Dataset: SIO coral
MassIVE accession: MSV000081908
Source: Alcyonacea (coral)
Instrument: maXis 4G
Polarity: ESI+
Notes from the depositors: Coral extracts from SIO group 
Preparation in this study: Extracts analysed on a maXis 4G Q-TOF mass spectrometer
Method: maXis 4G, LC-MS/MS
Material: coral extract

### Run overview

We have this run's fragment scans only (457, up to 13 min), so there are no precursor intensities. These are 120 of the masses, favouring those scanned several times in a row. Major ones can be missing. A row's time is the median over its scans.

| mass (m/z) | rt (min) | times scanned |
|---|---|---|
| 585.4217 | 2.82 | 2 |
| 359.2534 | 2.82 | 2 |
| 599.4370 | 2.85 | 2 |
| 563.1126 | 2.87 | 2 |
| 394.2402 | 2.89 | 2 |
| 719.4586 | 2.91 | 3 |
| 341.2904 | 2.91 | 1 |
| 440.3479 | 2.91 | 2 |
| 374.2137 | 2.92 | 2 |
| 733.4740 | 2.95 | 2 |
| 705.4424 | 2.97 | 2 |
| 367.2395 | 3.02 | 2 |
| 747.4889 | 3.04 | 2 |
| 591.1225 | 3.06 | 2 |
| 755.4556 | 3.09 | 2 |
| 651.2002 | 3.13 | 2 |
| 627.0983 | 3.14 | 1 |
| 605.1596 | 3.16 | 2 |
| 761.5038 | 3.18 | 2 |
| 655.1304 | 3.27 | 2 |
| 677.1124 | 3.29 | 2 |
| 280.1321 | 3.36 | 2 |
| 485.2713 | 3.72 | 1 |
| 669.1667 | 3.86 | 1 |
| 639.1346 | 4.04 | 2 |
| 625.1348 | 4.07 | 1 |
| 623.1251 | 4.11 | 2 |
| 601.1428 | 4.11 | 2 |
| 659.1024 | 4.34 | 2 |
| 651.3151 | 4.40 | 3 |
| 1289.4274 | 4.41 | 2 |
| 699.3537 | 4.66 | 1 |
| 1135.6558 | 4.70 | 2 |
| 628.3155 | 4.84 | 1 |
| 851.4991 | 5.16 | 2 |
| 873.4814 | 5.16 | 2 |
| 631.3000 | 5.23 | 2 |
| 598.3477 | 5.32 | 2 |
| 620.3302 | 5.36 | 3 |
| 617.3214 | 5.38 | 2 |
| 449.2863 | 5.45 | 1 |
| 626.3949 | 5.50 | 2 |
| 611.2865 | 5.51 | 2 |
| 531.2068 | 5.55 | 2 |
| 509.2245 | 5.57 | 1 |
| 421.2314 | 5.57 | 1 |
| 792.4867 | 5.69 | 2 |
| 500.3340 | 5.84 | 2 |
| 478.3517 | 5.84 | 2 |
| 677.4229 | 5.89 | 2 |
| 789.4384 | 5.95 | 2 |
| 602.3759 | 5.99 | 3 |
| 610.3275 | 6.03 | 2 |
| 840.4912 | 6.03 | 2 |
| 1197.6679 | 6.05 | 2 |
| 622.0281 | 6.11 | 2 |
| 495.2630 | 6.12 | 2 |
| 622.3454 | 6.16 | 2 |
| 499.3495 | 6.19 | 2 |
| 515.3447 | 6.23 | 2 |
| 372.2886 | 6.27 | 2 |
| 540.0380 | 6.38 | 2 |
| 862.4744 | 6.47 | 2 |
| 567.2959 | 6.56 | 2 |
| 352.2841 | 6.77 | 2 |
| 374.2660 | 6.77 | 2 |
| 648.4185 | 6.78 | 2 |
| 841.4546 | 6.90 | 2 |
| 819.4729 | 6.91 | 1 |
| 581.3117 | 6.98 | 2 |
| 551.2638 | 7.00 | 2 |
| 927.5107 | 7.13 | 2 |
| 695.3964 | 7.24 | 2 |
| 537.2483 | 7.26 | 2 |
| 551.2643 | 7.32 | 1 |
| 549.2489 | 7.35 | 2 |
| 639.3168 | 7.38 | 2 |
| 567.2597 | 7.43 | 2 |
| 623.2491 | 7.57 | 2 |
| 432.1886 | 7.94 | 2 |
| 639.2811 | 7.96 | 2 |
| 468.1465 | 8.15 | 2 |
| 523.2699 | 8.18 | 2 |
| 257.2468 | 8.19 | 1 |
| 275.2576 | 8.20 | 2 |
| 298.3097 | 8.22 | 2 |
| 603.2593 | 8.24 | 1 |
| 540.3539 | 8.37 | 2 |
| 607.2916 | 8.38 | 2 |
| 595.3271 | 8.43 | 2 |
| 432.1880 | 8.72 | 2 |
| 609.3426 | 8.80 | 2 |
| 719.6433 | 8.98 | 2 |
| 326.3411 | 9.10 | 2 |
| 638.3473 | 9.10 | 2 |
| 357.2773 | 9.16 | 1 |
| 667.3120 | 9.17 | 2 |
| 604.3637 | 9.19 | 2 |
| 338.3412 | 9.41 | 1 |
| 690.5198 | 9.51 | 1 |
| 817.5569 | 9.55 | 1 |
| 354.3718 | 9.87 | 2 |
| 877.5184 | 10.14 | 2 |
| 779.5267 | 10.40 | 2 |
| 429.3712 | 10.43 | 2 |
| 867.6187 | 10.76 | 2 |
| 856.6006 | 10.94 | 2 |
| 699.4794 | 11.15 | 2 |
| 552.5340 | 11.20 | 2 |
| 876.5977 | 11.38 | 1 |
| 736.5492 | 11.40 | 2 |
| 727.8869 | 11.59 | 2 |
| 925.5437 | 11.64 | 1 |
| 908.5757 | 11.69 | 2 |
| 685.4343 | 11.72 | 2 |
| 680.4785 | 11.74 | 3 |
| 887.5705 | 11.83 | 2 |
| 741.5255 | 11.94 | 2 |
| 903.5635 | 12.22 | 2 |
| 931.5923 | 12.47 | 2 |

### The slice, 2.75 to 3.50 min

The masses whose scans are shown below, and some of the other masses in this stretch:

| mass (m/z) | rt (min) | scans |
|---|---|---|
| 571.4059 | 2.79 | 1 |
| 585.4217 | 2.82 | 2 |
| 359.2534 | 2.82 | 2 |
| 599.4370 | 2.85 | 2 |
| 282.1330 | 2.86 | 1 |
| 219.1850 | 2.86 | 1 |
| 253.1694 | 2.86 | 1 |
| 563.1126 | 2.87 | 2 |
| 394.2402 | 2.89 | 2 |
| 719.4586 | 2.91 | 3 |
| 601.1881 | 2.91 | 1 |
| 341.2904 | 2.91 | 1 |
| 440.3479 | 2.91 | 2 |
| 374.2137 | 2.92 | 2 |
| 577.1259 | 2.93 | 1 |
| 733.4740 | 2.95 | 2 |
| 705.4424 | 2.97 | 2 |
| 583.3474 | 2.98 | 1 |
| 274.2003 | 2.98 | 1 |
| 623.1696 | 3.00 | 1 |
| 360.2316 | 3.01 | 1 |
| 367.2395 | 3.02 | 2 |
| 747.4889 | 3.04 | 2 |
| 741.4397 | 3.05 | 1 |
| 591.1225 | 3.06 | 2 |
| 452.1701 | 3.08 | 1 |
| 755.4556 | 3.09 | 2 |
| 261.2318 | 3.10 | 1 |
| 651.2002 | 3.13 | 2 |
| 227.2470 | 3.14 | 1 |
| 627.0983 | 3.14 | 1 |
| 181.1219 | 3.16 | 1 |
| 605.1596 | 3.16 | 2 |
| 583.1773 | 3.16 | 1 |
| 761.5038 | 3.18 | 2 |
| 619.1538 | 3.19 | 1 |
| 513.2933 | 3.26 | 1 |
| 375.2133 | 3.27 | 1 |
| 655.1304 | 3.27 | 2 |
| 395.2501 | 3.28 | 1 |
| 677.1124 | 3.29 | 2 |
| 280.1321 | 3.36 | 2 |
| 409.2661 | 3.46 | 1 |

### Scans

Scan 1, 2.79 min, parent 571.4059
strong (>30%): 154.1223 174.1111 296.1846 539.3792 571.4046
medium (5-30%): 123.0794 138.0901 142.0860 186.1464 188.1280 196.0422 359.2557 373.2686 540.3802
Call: Precursor loses CH4O to 539.3792. Low-mass fragments fit 154.1223 C9H16NO+, 142.0860 C7H12NO2+. Ranked ion formulas (unconfirmed): C29H55N4O7+, score 0.10. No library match.

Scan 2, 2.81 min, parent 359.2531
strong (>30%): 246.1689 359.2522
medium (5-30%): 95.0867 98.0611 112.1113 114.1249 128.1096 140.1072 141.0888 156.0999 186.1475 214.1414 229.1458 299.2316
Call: Precursor loses C2H4O2 to 299.2316. Low-mass fragments fit 140.1072 C8H14NO+, 112.1113 C7H14N+. Formula: undetermined. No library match.

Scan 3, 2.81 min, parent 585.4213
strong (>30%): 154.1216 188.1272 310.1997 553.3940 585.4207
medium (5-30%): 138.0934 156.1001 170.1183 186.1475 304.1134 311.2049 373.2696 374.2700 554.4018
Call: [M+H]+ of C30H56N4O7; a weak lead is CCC(C)C(C(CC(=O)N1CCCC1C(OC)C(C)C(=O)O)OC)N(C)C(=O)C(NC(=O)C(NC)C(C)C)C(C)C or something close to it. Class: Peptidomimetics.
Possible structures for C30H56N4O7 [M+H]+ (probability):
CCC(C)C(C(CC(=O)N1CCCC1C(OC)C(C)C(=O)O)OC)N(C)C(=O)C(NC(=O)C(NC)C(C)C)C(C)C 41%
CCC(C)C(C(CC(=O)N1CCCC1C(OC)C(C)C(=O)O)OC)N(C)C(=O)C(NC(=O)C(C)(C)N(C)C)C(C)C 5%
none of these 54%
Fragment ions:
154.1216 C9H16NO+
186.1475 C10H20NO2+
188.1272 C9H18NO3+
304.1134 C11H18N3O7+
310.1997 C17H28NO4+
373.2696 C19H37N2O5+
553.3940 C29H53N4O6+ (loss of CH4O)
554.4018 C29H54N4O6+•
585.4207 C30H57N4O7+ (precursor)

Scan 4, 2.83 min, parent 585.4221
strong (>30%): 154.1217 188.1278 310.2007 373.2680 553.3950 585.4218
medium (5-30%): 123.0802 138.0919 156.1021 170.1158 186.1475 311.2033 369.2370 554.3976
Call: [M+H]+ of C30H56N4O7; a weak lead is CCC(C)C(C(CC(=O)N1CCCC1C(OC)C(C)C(=O)O)OC)N(C)C(=O)C(NC(=O)C(NC)C(C)C)C(C)C or something close to it. Class: Peptidomimetics.
Possible structures for C30H56N4O7 [M+H]+ (probability):
CCC(C)C(C(CC(=O)N1CCCC1C(OC)C(C)C(=O)O)OC)N(C)C(=O)C(NC(=O)C(NC)C(C)C)C(C)C 41%
CCC(C)C(C(CC(=O)N1CCCC1C(OC)C(C)C(=O)O)OC)N(C)C(=O)C(NC(=O)C(C)(C)N(C)C)C(C)C 5%
none of these 54%
Fragment ions:
123.0802 C8H11O+
154.1217 C9H16NO+
156.1021 C8H14NO2+
186.1475 C10H20NO2+
188.1278 C9H18NO3+
310.2007 C17H28NO4+
369.2370 C19H33N2O5+
373.2680 C19H37N2O5+
553.3950 C29H53N4O6+ (loss of CH4O)
585.4218 C30H57N4O7+ (precursor)

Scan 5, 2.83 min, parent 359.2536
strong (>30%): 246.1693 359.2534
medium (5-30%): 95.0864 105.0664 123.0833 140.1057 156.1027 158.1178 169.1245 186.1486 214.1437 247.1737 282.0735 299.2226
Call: Low-mass fragments fit 158.1178 C8H16NO2+. Ranked ion formulas (unconfirmed): C18H35N2O5+, score 0.41. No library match.

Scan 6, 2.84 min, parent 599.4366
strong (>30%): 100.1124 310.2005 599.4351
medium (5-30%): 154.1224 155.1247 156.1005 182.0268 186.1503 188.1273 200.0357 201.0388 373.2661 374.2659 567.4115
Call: Precursor loses CH4O to 567.4115. Low-mass fragments fit 154.1224 C9H16NO+, 100.1124 C6H14N+. Formula: undetermined. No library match.

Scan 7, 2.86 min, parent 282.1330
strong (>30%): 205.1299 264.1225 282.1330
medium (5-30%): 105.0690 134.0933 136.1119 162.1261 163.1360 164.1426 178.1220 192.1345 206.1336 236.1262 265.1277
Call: Ion formula C14H20NO5+; adduct and structure open.
Fragment ions:
105.0690 C8H9+ (loss of C6H11NO5)
136.1119 C9H14N+ (loss of C5H6O5)
163.1360 C11H17N+•
164.1426 C11H18N+ (loss of C3H2O5)
178.1220 C11H16NO+ (loss of C3H4O4)
236.1262 C13H18NO3+ (loss of CH2O2)
264.1225 C14H18NO4+ (loss of H2O)
282.1330 C14H20NO5+ (precursor)

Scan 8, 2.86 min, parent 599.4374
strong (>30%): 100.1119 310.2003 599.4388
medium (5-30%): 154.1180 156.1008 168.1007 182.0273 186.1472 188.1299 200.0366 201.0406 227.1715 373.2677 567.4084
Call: Best ion formula, uncertain: C31H59N4O7+.
Possible structures for C31H58N4O7 [M+H]+ (probability):
CCC(C)C(C(CC(=O)N1CCCC1C(OC)C(C)C(=O)O)OC)N(C)C(=O)C(NC(=O)C(C(C)C)N(C)C)C(C)C 40%
none of these 60%
Fragment ions:
100.1119 C6H14N+
156.1008 C8H14NO2+
168.1007 C9H14NO2+
188.1299 C12H16N2+•
201.0406 C9H5N4O2+
310.2003 C17H28NO4+
373.2677 C19H37N2O5+
567.4084 C30H55N4O6+ (loss of CH4O)
599.4388 C31H59N4O7+ (precursor)

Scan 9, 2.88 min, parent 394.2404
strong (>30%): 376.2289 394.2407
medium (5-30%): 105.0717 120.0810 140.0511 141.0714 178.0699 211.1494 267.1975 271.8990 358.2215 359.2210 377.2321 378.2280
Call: Precursor loses H2O to 376.2289. Low-mass fragments fit 120.0810 C8H10N+. Formula: undetermined. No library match.

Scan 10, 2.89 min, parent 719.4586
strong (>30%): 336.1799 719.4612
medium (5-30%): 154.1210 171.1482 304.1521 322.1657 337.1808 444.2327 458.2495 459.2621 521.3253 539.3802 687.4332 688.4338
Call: Ion C38H63N4O9+, likely [M+H]+ of C38H62N4O9; structure open.
Fragment ions:
171.1482 C9H19N2O+
322.1657 C20H22N2O2+•
336.1799 C18H26NO5+
444.2327 C20H34N3O8+
458.2495 C21H36N3O8+
459.2621 C26H37NO6+•
687.4332 C37H59N4O8+ (loss of CH4O)

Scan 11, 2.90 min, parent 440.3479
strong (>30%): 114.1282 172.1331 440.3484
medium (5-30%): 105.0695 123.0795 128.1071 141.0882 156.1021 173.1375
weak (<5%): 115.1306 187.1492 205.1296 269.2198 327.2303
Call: Low-mass fragments fit 172.1331 C9H18NO2+, 156.1021 C8H14NO2+, 128.1071 C7H14NO+, 114.1282 C7H16N+, 105.0695 C8H9+. Ranked ion formulas (unconfirmed): C24H46N3O4+, score 0.29. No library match.

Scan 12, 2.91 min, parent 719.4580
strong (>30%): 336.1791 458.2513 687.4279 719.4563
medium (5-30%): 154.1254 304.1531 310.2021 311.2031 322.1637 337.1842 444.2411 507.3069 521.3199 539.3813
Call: Ion C38H63N4O9+, likely [M+H]+ of C38H62N4O9; structure open.
Fragment ions:
304.1531 C17H22NO4+
310.2021 C20H26N2O+•
322.1637 C17H24NO5+
336.1791 C18H26NO5+
458.2513 C26H36NO6+
507.3069 C27H43N2O7+
521.3199 C28H45N2O7+ (loss of C10H18N2O2)
687.4279 C37H59N4O8+ (loss of CH4O)
719.4563 C38H63N4O9+ (precursor)

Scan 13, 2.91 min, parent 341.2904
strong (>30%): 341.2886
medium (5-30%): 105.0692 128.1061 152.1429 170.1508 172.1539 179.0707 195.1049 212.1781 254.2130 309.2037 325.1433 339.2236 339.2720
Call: Low-mass fragments fit 152.1429 C10H18N+, 105.0692 C8H9+. Formula: undetermined. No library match.

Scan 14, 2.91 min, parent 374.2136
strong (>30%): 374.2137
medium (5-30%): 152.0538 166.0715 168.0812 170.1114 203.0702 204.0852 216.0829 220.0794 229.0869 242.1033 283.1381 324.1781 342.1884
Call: Formula: undetermined. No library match.

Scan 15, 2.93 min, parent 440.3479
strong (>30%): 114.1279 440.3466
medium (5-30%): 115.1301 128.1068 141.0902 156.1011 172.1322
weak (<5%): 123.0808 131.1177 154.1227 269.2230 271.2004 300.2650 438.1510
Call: Low-mass fragments fit 154.1227 C9H16NO+, 131.1177 C6H15N2O+, 128.1068 C7H14NO+, 123.0808 C8H11O+, 114.1279 C7H16N+. Ranked ion formulas (unconfirmed): C24H46N3O4+, score 0.40. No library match.

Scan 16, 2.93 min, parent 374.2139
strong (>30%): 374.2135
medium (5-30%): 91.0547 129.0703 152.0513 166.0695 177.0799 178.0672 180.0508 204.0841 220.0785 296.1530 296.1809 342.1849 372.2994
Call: Low-mass fragments fit 129.0703 C10H9+, 91.0547 C7H7+. Formula: undetermined. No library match.

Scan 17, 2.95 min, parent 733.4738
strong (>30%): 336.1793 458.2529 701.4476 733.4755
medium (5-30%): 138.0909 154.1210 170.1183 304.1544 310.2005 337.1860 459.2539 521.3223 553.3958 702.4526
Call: Ion C39H65N4O9+, likely [M+H]+ of C39H64N4O9; structure open.
Fragment ions:
138.0909 C8H12NO+
304.1544 C17H22NO4+
310.2005 C17H28NO4+
336.1793 C18H26NO5+
458.2529 C26H36NO6+
521.3223 C28H45N2O7+
701.4476 C38H61N4O8+ (loss of CH4O)
733.4755 C39H65N4O9+ (precursor)

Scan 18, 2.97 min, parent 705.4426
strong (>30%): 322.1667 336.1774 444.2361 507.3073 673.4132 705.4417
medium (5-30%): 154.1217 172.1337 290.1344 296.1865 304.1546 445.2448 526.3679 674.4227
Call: Precursor loses CH4O to 673.4132. Formula: undetermined. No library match.

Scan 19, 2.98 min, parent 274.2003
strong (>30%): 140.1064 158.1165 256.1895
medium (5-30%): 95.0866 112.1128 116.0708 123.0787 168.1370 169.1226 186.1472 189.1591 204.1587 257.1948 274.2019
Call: Ion C14H28NO4+, likely [M+H]+ of C14H27NO4; structure open.
Fragment ions:
116.0708 C5H10NO2+ (loss of C9H18O2)
140.1064 C8H14NO+ (loss of C6H14O3)
158.1165 C8H16NO2+ (loss of C6H12O2)
168.1370 C10H18NO+ (loss of C4H10O3)
169.1226 C10H17O2+ (loss of C4H11NO2)
204.1587 C10H22NO3+ (loss of C4H6O)
256.1895 C14H26NO3+ (loss of H2O)
274.2019 C14H28NO4+ (precursor)

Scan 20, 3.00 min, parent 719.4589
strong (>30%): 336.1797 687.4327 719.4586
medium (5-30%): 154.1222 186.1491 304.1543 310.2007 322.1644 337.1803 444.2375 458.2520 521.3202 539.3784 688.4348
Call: Ion C38H63N4O9+, likely [M+H]+ of C38H62N4O9; structure open.
Fragment ions:
154.1222 C9H16NO+
186.1491 C10H20NO2+
304.1543 C17H22NO4+
310.2007 C17H28NO4+
322.1644 C17H24NO5+
336.1797 C18H26NO5+
444.2375 C25H34NO6+
458.2520 C26H36NO6+
521.3202 C28H45N2O7+ (loss of C10H18N2O2)
539.3784 C28H51N4O6+ (loss of C10H12O3)
687.4327 C37H59N4O8+ (loss of CH4O)
719.4586 C38H63N4O9+ (precursor)

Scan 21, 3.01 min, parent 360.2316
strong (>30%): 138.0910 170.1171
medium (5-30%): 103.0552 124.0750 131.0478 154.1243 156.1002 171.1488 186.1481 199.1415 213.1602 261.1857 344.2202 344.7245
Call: Low-mass fragments fit 171.1488 C9H19N2O+, 138.0910 C8H12NO+. Formula: undetermined. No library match.

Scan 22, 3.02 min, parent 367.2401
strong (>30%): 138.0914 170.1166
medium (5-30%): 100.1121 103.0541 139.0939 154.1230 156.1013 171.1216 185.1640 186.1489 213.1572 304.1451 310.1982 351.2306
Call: Low-mass fragments fit 138.0914 C8H12NO+, 103.0541 C8H7+, 100.1121 C6H14N+. Ranked ion formulas (unconfirmed): C20H35N2O2S+, score 0.09. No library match.

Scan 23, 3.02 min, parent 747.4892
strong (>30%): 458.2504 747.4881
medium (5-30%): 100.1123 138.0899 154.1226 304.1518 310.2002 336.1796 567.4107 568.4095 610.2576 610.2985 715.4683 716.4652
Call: [M+H]+ of C40H66N4O9; a weak lead is Symplostatin 3, CCC(C)C(C(CC(=O)N1CCCC1C(OC)C(C)C(=O)OC(Cc1ccccc1)C(=O)O)OC)N(C)C(=O)C(NC(=O)C(C(C)C)N(C)C)C(C)C or something close to it.
Fragment ions:
100.1123 C6H14N+
138.0899 C6H10N4+•
154.1226 C9H16NO+
310.2002 C17H28NO4+
336.1796 C18H26NO5+
568.4095 C34H54N3O4+ (loss of C6H13NO5)
747.4881 C40H67N4O9+ (precursor)

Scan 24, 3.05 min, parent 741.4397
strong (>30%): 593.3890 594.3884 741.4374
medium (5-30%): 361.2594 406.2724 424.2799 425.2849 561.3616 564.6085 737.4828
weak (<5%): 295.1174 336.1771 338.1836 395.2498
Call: Ion C38H62N4NaO9+, likely [M+Na]+ of C38H62N4O9; structure open. This ion alone may not settle the call.

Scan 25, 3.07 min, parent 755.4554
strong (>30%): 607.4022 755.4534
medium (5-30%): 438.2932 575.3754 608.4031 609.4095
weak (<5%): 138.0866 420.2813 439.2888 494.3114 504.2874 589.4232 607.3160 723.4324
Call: Best ion formula, uncertain: C39H64N4NaO9+. Class: Peptidomimetics.
Fragment ions:
420.2813 C21H39N3NaO4+
755.4534 C39H64N4NaO9+ (precursor)

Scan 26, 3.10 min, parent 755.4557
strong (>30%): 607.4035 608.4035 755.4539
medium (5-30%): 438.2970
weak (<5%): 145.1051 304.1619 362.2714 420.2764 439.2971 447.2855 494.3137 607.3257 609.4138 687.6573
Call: Best ion formula, uncertain: C39H64N4NaO9+.
Fragment ions:
304.1619 C14H23N3NaO3+
755.4539 C39H64N4NaO9+ (precursor)

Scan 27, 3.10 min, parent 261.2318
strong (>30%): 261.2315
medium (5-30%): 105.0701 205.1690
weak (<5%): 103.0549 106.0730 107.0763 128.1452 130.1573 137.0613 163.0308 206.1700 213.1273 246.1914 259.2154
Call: Best ion formula, uncertain: C17H29N2+.
Fragment ions:
103.0549 C8H7+ (loss of C9H22N2)
105.0701 C8H9+ (loss of C9H20N2)
205.1690 C13H21N2+ (loss of C4H8)
261.2315 C17H29N2+ (precursor)

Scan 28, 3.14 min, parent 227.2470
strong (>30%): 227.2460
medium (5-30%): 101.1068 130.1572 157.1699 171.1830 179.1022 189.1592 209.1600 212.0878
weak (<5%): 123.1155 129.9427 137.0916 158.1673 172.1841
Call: Low-mass fragments fit 157.1699 C9H21N2+, 101.1068 C5H13N2+. Formula: undetermined. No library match.

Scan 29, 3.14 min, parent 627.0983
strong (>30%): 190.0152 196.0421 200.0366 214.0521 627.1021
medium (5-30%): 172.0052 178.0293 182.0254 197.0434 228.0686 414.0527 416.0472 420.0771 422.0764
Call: Ion C24H33Cl2N2O9S2+, likely [M+H]+ of C24H32Cl2N2O9S2; structure open. Class: Carboxylic acids and derivatives.
Possible structures for C24H32Cl2N2O9S2 [M+H]+ (probability):
Lyngbyabellin O, COC(=O)c1csc(C(OC(=O)C(C)C(CCCC(C)(Cl)Cl)OC(=O)c2csc(C(O)CO)n2)C(C)(C)O)n1 37%
COC(=O)c1csc(C(OC(=O)C(C)C(CCCC(C)(Cl)Cl)OC(=O)c2csc(C(O)CO)n2)C(C)CO)n1 (in silico) 5%
none of these 58%
Fragment ions:
172.0052 C6H6NO3S+
196.0421 C9H10NO2S+
200.0366 C8H10NO3S+
214.0521 C9H12NO3S+
228.0686 C10H14NO3S+
627.1021 C24H33Cl2N2O9S2+ (precursor)

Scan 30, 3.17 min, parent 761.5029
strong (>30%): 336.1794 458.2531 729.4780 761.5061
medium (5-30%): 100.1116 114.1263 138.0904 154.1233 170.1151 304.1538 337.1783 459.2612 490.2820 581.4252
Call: Precursor loses CH4O to 729.4780. Low-mass fragments fit 100.1116 C6H14N+. Formula: undetermined. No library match.

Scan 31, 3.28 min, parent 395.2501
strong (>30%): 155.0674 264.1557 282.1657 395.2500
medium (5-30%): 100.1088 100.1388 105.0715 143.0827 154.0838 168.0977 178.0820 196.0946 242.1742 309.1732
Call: Formula: undetermined. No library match.

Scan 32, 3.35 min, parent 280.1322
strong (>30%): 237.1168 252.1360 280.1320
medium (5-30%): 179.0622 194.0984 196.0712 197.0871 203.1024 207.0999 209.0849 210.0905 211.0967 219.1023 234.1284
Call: Best ion formula, uncertain: C18H18NO2+. A better scan would help confirm this.

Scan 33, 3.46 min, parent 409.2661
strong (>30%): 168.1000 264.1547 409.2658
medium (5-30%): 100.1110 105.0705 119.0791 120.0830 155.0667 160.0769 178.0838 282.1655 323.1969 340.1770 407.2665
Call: Low-mass fragments fit 100.1110 C6H14N+. Formula: undetermined. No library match.

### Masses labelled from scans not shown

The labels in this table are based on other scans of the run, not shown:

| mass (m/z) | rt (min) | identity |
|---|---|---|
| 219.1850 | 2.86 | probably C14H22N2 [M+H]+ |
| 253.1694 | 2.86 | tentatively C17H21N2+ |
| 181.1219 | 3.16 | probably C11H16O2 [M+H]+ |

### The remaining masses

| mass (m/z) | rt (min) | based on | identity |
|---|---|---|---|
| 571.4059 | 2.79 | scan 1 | unknown |
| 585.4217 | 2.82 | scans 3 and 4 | tentatively CCC(C)C(C(CC(=O)N1CCCC1C(OC)C(C)C(=O)O)OC)N(C)C(=O)C(NC(=O)C(NC)C(C)C)C(C)C or an isomer, C30H56N4O7 [M+H]+ |
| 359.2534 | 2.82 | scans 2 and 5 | unknown |
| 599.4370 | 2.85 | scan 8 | tentatively C31H59N4O7+ |
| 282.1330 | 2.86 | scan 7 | C14H20NO5+ |
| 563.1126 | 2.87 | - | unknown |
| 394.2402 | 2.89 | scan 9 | unknown |
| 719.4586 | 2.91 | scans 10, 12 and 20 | probably C38H62N4O9 [M+H]+ |
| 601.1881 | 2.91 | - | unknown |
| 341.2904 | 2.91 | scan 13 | unknown |
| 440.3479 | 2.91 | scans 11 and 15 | unknown |
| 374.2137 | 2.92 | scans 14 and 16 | unknown |
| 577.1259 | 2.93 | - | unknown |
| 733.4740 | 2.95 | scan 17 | probably C39H64N4O9 [M+H]+ |
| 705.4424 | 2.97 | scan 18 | unknown |
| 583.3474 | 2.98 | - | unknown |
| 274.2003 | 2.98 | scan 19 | probably C14H27NO4 [M+H]+ |
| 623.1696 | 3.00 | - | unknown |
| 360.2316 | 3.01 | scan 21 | unknown |
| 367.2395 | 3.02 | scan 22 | unknown |
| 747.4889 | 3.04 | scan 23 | tentatively Symplostatin 3 or an isomer, C40H66N4O9 [M+H]+ |
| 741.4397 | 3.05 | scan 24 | probably C38H62N4O9 [M+Na]+ |
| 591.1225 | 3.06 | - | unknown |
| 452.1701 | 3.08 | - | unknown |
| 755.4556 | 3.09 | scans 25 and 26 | tentatively C39H64N4NaO9+ |
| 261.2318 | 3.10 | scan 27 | tentatively C17H29N2+ |
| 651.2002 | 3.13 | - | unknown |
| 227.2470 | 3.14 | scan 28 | unknown |
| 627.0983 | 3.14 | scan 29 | probably C24H32Cl2N2O9S2 [M+H]+ |
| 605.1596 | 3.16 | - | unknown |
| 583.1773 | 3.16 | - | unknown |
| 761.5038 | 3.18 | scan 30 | unknown |
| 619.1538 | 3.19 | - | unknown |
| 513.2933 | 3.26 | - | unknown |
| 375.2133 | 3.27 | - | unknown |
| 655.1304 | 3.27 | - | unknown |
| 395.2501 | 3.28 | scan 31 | unknown |
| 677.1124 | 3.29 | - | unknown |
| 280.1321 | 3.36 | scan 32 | tentatively C18H18NO2+ |
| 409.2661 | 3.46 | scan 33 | unknown |